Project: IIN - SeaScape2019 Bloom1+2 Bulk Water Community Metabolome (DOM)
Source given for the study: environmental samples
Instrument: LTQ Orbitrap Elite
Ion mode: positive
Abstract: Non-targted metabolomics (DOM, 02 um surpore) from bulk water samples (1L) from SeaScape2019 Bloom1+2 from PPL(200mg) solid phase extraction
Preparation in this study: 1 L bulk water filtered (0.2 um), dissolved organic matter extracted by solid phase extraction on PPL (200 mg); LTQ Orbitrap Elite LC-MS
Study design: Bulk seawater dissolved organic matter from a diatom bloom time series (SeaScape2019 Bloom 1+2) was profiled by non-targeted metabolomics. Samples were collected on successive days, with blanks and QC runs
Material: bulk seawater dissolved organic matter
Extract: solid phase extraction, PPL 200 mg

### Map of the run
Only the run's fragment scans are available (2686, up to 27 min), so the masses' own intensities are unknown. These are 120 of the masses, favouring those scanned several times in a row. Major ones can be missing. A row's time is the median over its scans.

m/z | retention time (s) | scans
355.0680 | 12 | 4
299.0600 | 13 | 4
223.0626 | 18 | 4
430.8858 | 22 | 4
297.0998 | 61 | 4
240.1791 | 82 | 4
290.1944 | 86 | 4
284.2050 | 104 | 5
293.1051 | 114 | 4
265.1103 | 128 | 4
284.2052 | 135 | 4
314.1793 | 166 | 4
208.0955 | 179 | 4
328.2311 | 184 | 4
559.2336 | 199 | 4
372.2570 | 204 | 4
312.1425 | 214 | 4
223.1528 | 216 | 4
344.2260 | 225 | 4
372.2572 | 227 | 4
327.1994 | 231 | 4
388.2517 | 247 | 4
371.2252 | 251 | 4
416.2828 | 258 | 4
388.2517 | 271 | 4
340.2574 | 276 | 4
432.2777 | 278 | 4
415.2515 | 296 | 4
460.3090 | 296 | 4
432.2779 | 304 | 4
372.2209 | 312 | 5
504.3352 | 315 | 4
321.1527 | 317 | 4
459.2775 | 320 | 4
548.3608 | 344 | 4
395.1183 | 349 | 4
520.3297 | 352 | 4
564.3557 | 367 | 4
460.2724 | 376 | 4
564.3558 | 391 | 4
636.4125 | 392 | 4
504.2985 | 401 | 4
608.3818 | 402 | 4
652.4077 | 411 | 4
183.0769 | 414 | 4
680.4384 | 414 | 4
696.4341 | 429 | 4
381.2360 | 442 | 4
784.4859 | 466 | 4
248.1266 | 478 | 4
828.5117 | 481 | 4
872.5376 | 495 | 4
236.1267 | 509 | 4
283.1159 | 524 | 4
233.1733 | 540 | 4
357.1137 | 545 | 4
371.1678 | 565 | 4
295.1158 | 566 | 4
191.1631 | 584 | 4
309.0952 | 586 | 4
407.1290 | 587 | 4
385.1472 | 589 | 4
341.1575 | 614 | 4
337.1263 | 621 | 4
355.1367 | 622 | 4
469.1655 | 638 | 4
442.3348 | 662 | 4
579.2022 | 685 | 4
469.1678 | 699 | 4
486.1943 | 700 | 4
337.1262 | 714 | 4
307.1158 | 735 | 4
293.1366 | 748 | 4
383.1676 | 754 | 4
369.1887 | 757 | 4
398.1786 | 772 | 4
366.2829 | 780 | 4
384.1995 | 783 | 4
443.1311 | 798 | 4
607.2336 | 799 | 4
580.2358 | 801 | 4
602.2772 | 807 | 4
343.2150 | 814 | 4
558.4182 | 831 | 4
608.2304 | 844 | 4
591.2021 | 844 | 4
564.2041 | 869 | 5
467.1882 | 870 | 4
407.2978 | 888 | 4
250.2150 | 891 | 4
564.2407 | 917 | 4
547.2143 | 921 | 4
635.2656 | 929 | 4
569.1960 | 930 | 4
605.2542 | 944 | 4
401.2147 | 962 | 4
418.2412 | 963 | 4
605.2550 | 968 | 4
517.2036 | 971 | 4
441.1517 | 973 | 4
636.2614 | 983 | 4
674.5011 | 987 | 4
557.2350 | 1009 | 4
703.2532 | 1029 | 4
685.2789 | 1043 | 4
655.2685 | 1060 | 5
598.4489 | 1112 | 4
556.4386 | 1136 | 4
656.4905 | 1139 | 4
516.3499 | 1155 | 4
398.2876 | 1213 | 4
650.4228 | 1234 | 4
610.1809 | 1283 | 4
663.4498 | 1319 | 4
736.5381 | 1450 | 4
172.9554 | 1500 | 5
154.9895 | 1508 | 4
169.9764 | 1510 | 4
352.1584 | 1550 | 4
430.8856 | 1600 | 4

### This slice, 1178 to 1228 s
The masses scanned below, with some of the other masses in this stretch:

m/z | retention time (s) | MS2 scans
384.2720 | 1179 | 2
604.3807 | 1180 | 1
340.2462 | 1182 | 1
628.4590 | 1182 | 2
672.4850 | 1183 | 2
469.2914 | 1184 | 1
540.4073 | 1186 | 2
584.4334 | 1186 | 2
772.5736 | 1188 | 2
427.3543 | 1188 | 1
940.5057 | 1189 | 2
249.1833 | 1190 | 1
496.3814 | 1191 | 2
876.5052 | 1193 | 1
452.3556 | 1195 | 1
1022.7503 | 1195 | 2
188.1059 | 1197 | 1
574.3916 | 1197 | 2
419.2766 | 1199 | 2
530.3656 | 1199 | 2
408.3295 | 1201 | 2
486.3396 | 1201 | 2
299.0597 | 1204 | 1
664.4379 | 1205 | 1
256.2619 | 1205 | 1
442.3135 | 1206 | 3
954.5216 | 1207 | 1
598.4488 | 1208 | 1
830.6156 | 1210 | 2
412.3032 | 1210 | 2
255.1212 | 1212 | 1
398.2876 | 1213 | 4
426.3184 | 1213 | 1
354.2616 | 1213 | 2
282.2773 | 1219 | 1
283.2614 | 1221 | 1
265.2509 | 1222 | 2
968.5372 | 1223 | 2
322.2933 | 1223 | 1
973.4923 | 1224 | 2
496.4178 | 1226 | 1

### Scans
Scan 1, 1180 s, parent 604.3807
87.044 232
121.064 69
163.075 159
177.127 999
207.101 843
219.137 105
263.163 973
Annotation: Likely Cc1cc(CCC(=O)OCCOCCOCCOC(=O)CCc2cc(C)c(O)c(C(C)(C)C)c2)cc(C(C)(C)C)c1O (C34H50O8, [M+NH4]+). (p = 0.85). Likely class: Benzene and substituted derivatives.
Possible structures for C34H50O8 [M+NH4]+ (probability):
- Cc1cc(CCC(=O)OCCOCCOCCOC(=O)CCc2cc(C)c(O)c(C(C)(C)C)c2)cc(C(C)(C)C)c1O (0.85)
- not listed (0.15)
Peaks:
- 87.044 C4H7O2+
- 121.064 C8H9O+
- 163.075 C10H11O2+
- 177.127 C12H17O+ from *Cc1cc(C)c(O)c(C(C)(C)C)c1
- 207.101 C12H15O3+
- 219.137 C14H19O2+ from *C(=O)CCc1cc(C)c(O)c(C(C)(C)C)c1
- 263.163 C16H23O3+ from *CCOC(=O)CCc1cc(C)c(O)c(C(C)(C)C)c1

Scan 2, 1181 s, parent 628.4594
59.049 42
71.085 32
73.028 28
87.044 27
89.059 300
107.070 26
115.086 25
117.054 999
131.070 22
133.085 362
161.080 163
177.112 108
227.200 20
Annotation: Tentatively CCCCCCCCCCCCOCCOCCOCCOCCOCCOCCOCCOCCOCC(=O)OC or a related isomer (C31H62O11, [M+NH4]+). (p = 0.66).
Peaks:
- 59.049 C3H7O+
- 89.059 C4H9O2+
- 117.054 C5H9O3+
- 133.085 C6H13O3+
- 161.080 C7H13O4+
- 177.112 C8H17O4+

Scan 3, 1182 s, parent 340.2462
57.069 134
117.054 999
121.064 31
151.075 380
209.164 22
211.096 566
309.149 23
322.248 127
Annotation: Ion formula C19H34NO4+; adduct and structure open. (p = 1.00). Likely class: Benzene and substituted derivatives.
Peaks:
- 57.069 C4H9+
- 117.054 C5H9O3+
- 151.075 C9H11O2+ (C10H23NO2 lost)
- 211.096 C11H15O4+ (C8H19N lost)

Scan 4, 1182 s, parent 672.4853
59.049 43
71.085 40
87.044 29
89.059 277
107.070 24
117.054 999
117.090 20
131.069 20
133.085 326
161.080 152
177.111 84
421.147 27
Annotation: Tentatively CCCCCCCCCCCCOCCOCCOCCOCCOCCOCCOCCOCCOCCOCC(=O)OC or a related isomer (C33H66O12, [M+NH4]+). (p = 0.69). Likely class: Carboxylic acids and derivatives.
Peaks:
- 59.049 C3H7O+
- 89.059 C4H9O2+
- 117.054 C5H9O3+
- 133.085 C6H13O3+
- 161.080 C7H13O4+
- 177.111 C8H17O4+

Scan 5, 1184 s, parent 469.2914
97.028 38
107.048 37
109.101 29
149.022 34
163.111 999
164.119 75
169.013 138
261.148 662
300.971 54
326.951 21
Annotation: Ion formula probably C29H41O5+. (p = 0.51).
Peaks:
- 163.111 C11H15O+
- 169.013 C7H5O5+
- 261.148 C16H21O3+

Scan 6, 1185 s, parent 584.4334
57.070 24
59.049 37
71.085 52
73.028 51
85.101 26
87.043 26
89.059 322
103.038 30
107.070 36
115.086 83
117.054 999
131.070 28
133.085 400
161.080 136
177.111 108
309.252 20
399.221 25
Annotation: Tentatively CCCCCCCCCCCCOCCOCCOCCOCCOCCOCCOCCOCC(=O)OC or a related isomer (C29H58O10, [M+NH4]+). (p = 0.60). Likely class: Carboxylic acids and derivatives.
Peaks:
- 71.085 C5H11+
- 73.028 C3H5O2+
- 89.059 C4H9O2+
- 117.054 C5H9O3+
- 133.085 C6H13O3+
- 161.080 C7H13O4+
- 177.111 C8H17O4+

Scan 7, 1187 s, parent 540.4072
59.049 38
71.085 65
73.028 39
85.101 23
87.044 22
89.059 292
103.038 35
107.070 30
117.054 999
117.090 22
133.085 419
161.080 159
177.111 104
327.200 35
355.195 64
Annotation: Likely CCCCCCCCCCCCOCCOCCOCCOCCOCCOCCOCC(=O)OC or a close isomer (C27H54O9, [M+NH4]+). (p = 0.75). Likely class: Carboxylic acids and derivatives.
Peaks:
- 71.085 C5H11+
- 89.059 C4H9O2+
- 117.054 C5H9O3+
- 133.085 C6H13O3+
- 161.080 C7H13O4+
- 177.111 C8H17O4+
- 355.195 C15H31O9+ (C12H27N lost)

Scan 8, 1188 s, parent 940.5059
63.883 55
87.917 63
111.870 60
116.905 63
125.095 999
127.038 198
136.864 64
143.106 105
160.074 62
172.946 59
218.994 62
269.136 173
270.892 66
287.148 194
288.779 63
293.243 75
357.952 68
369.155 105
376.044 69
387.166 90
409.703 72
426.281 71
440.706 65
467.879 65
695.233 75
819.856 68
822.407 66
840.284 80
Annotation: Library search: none. No formula scored well. Small ions: 143.106 C8H15O2+, 125.095 C8H13O+.

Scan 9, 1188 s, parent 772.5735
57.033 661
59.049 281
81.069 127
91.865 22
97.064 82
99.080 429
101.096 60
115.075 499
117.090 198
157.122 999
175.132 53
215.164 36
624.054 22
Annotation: Likely formula C39H78O13 ([M+NH4]+, ion C39H82NO13+). (p = 0.82).
Possible structures for C39H78O13 [M+NH4]+ (probability):
- C=CCOCC(C)OCC(C)OCC(C)OCC(C)OCC(C)OCC(C)OCC(C)OCC(C)OCC(C)OCC(C)OCC(C)OCC(C)O (in silico) (0.13)
- C=CCOC(C)COC(C)COC(C)COC(C)COC(C)COC(C)COC(C)COC(C)COC(C)COC(C)COC(C)COC(C)CO (in silico) (0.06)
- not listed (0.81)
Peaks:
- 57.033 C3H5O+
- 59.049 C3H7O+
- 81.069 C6H9+
- 97.064 C6H9O+
- 99.080 C6H11O+
- 101.096 C6H13O+
- 115.075 C6H11O2+
- 117.090 C6H13O2+
- 157.122 C9H17O2+
- 175.132 C9H19O3+

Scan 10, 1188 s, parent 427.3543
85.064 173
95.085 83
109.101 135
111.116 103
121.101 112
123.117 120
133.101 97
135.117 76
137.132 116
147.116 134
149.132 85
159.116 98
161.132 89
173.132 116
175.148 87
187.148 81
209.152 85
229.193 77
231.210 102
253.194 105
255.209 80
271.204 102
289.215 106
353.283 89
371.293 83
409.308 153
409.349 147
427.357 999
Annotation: Ion formula C29H47O2+; adduct and structure open. (p = 0.97).
Peaks:
- 85.064 C5H9O+
- 95.085 C7H11+
- 109.101 C8H13+
- 111.116 C8H15+
- 121.101 C9H13+
- 123.117 C9H15+
- 133.101 C10H13+
- 135.117 C10H15+
- 137.132 C10H17+
- 147.116 C11H15+
- 149.132 C11H17+
- 159.116 C12H15+
- 161.132 C12H17+
- 173.132 C13H17+
- 175.148 C13H19+
- 187.148 C14H19+
- 209.152 C13H21O2+
- 229.193 C17H25+ (C12H22O2 lost)
- 231.210 C17H27+ (C12H20O2 lost)
- 253.194 C19H25+ (C10H22O2 lost)
- 255.209 C19H27+ (C10H20O2 lost)
- 271.204 C19H27O+ (C10H20O lost)
- 289.215 C19H29O2+ (C10H18 lost)
- 353.283 C25H37O+ (C4H10O lost)
- 371.293 C25H39O2+ (C4H8 lost)
- 427.357 precursor

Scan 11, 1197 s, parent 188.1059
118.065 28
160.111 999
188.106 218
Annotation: Ion formula C12H14NO+; adduct and structure open. (p = 0.99).
Peaks:
- 160.111 C11H14N+ (CO lost)
- 188.106 precursor

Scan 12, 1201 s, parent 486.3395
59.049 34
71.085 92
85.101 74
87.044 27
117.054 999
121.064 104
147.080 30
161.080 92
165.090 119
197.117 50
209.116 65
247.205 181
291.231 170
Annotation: Ion formula C26H48NO7+; adduct and structure open. (p = 0.99).
Peaks:
- 71.085 C5H11+
- 85.101 C6H13+
- 117.054 C5H9O3+
- 121.064 C8H9O+
- 161.080 C7H13O4+
- 165.090 C10H13O2+
- 197.117 C11H17O3+
- 209.116 C12H17O3+
- 247.205 C17H27O+
- 291.231 C19H31O2+ (C7H17NO5 lost)

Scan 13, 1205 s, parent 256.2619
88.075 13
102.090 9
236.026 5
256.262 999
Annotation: Likely formula C16H33NO ([M+H]+, ion C16H34NO+). (p = 0.91).
Possible structures for C16H33NO [M+H]+ (probability):
- Palmitamide, CCCCCCCCCCCCCCCC(N)=O (0.34)
- not listed (0.66)
Peaks:
- 88.075 C4H10NO+ (C12H24 lost)
- 102.090 C5H12NO+ (C11H22 lost)
- 256.262 precursor

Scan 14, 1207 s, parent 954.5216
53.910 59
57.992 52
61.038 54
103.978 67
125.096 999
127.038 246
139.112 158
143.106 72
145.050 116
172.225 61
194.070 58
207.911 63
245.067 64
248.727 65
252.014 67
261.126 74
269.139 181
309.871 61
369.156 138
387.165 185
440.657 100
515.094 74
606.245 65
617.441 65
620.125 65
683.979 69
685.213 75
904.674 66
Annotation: Tentatively Macrostemonoside J, CC(CCC1(O)OC2CC3C4CCC5CC(OC6OC(CO)C(O)C(O)C6OC6OC(CO)C(O)C(O)C6O)C(O)CC5(C)C4CCC3(C)C2C1C)COC1OC(CO)C(O)C(O)C1O or a related isomer (C45H76O20, [M+NH4]+). (p = 0.58).
Peaks:
- 125.096 C8H13O+
- 127.038 C6H7O3+
- 139.112 C9H15O+
- 143.106 C8H15O2+
- 145.050 C6H9O4+
- 252.014 C10H6NO7+
- 261.126 C19H17O+
- 269.139 C17H19NO2+•
- 369.156 C21H23NO5+•
- 387.165 C18H27O9+

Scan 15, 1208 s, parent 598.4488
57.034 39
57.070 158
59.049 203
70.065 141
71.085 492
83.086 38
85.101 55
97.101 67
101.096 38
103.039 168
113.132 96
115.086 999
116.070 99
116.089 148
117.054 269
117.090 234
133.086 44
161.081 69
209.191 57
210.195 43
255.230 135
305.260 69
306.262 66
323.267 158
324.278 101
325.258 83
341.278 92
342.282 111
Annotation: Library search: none. No formula scored well. Small ions: 117.090 C6H13O2+, 117.054 C5H9O3+, 116.070 C5H10NO2+, 115.086 C5H11N2O+, 113.132 C8H17+, 103.039 C4H7O3+, 85.101 C6H13+, 71.085 C5H11+, 70.065 C4H8N+, 59.049 C3H7O+, 57.070 C4H9+.

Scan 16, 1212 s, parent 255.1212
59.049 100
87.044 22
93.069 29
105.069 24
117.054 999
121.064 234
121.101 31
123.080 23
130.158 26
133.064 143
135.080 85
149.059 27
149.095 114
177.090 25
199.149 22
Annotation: Ion formula C13H19O5+; adduct and structure open. (p = 0.98).
Peaks:
- 59.049 C3H7O+ (C10H12O4 lost)
- 117.054 C5H9O3+ (C8H10O2 lost)
- 121.064 C8H9O+ (C5H10O4 lost)
- 133.064 C9H9O+ (C4H10O4 lost)
- 135.080 C9H11O+ (C4H8O4 lost)
- 149.095 C10H13O+ (C3H6O4 lost)

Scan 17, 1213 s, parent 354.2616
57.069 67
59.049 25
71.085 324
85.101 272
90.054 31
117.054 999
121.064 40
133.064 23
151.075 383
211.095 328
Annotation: Ion formula C20H36NO4+; adduct and structure open. (p = 1.00).
Peaks:
- 57.069 C4H9+
- 71.085 C5H11+
- 85.101 C6H13+
- 117.054 C5H9O3+
- 121.064 C8H9O+
- 151.075 C9H11O2+
- 211.095 C11H15O4+ (C9H21N lost)

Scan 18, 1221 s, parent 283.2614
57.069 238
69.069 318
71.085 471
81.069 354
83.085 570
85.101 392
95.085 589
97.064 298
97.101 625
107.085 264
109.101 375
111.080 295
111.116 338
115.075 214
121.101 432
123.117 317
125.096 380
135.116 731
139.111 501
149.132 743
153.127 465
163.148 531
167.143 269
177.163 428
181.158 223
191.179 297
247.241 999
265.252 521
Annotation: Ion formula C18H35O2+; adduct and structure open. (p = 1.00).
Peaks:
- 57.069 C4H9+
- 69.069 C5H9+
- 71.085 C5H11+
- 81.069 C6H9+
- 83.085 C6H11+
- 85.101 C6H13+ (C12H22O2 lost)
- 95.085 C7H11+ (C11H24O2 lost)
- 97.064 C6H9O+ (C12H26O lost)
- 97.101 C7H13+ (C11H22O2 lost)
- 107.085 C8H11+
- 109.101 C8H13+ (C10H22O2 lost)
- 111.080 C7H11O+ (C11H24O lost)
- 111.116 C8H15+ (C10H20O2 lost)
- 115.075 C6H11O2+ (C12H24 lost)
- 121.101 C9H13+
- 123.117 C9H15+ (C9H20O2 lost)
- 125.096 C8H13O+ (C10H22O lost)
- 135.116 C10H15+
- 139.111 C9H15O+ (C9H20O lost)
- 149.132 C11H17+
- 153.127 C10H17O+ (C8H18O lost)
- 167.143 C11H19O+ (C7H16O lost)
- 181.158 C12H21O+ (C6H14O lost)
- 247.241 C18H31+ (2 H2O lost)
- 265.252 C18H33O+ (H2O lost)

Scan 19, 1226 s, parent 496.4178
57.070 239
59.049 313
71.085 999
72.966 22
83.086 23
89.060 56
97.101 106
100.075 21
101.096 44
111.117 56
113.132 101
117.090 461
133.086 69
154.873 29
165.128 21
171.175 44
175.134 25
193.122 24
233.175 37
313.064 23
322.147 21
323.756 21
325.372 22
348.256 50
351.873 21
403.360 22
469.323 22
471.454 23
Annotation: Likely formula C26H54O7 ([M+NH4]+, ion C26H58NO7+). (p = 0.94). Likely class: Organooxygen compounds.
Possible structures for C26H54O7 [M+NH4]+ (probability):
- CCCCCCCCOCC(C)OCC(C)OCC(C)OCC(C)OCC(C)OCC(C)O (in silico) (0.14)
- CCCCC(CC)COCC(C)OCC(C)OCC(C)OCC(C)OCC(C)OCC(C)O (in silico) (0.06)
- CCCCCCCCOC(C)COC(C)COC(C)COC(C)COC(C)COC(C)CO (0.04)
- not listed (0.76)
Peaks:
- 57.070 C4H9+
- 59.049 C3H7O+
- 71.085 C5H11+
- 97.101 C7H13+
- 101.096 C6H13O+
- 111.117 C8H15+
- 113.132 C8H17+
- 117.090 C6H13O2+
- 171.175 C11H23O+

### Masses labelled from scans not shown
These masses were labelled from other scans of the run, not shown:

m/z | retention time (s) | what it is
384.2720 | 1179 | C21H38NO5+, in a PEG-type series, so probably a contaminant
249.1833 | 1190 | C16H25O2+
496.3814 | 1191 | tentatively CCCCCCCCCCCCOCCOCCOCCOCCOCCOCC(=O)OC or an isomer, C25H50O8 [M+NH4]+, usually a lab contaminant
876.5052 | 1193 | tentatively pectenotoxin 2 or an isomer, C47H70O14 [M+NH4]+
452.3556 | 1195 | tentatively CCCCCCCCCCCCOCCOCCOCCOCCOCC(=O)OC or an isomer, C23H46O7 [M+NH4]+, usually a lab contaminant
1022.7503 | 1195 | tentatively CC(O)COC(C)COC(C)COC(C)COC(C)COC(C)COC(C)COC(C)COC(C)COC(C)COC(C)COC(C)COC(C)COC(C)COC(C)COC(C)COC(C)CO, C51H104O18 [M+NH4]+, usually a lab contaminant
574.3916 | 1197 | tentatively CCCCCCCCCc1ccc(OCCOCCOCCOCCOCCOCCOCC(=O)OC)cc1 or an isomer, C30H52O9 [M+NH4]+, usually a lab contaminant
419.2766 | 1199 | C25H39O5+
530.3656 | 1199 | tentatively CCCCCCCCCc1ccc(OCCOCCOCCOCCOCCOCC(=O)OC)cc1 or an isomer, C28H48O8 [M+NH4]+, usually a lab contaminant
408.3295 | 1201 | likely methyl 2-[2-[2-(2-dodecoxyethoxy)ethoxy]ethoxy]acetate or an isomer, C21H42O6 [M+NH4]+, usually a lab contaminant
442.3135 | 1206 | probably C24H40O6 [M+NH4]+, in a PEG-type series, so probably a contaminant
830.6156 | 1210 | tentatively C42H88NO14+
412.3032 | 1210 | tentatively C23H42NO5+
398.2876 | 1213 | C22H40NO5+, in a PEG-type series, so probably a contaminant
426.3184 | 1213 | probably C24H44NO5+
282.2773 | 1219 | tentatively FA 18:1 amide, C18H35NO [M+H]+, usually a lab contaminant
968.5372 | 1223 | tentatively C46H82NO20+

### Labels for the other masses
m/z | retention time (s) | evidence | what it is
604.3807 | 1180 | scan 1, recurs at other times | likely Cc1cc(CCC(=O)OCCOCCOCCOC(=O)CCc2cc(C)c(O)c(C(C)(C)C)c2)cc(C(C)(C)C)c1O, C34H50O8 [M+NH4]+, usually a lab contaminant (perhaps background, or a peak's tail)
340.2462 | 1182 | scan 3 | C19H34NO4+, in a PEG-type series, so probably a contaminant
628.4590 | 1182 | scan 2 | tentatively CCCCCCCCCCCCOCCOCCOCCOCCOCCOCCOCCOCCOCC(=O)OC or an isomer, C31H62O11 [M+NH4]+, usually a lab contaminant
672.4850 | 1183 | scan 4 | tentatively CCCCCCCCCCCCOCCOCCOCCOCCOCCOCCOCCOCCOCCOCC(=O)OC or an isomer, C33H66O12 [M+NH4]+, usually a lab contaminant
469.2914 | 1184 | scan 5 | tentatively C29H41O5+
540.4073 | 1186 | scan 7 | likely CCCCCCCCCCCCOCCOCCOCCOCCOCCOCCOCC(=O)OC or an isomer, C27H54O9 [M+NH4]+, usually a lab contaminant
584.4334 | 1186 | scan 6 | tentatively CCCCCCCCCCCCOCCOCCOCCOCCOCCOCCOCCOCC(=O)OC or an isomer, C29H58O10 [M+NH4]+, usually a lab contaminant
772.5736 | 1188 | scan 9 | probably C39H78O13 [M+NH4]+
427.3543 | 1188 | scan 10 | C29H47O2+
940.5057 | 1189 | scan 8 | unlabelled
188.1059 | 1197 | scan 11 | C12H14NO+
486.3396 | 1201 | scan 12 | C26H48NO7+, in a PEG-type series, so probably a contaminant
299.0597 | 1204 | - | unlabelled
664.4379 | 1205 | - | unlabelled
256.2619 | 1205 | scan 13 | probably C16H33NO [M+H]+
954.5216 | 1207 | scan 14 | tentatively Macrostemonoside J or an isomer, C45H76O20 [M+NH4]+
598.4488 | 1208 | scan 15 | unlabelled
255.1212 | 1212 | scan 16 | C13H19O5+
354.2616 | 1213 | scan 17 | C20H36NO4+, in a PEG-type series, so probably a contaminant
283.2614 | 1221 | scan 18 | C18H35O2+
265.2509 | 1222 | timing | probably [M+H-NH3]+ of the molecule that gives 282.2773 (tentatively FA 18:1 amide), usually a lab contaminant
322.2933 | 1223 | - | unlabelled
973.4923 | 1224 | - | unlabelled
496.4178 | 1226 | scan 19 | probably C26H54O7 [M+NH4]+

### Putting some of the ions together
- At 1219 s, 2 masses probably come from one molecule, tentatively FA 18:1 amide (C18H35NO), usually a lab contaminant: 282.2773 [M+H]+ and 265.2509 [M+H-NH3]+.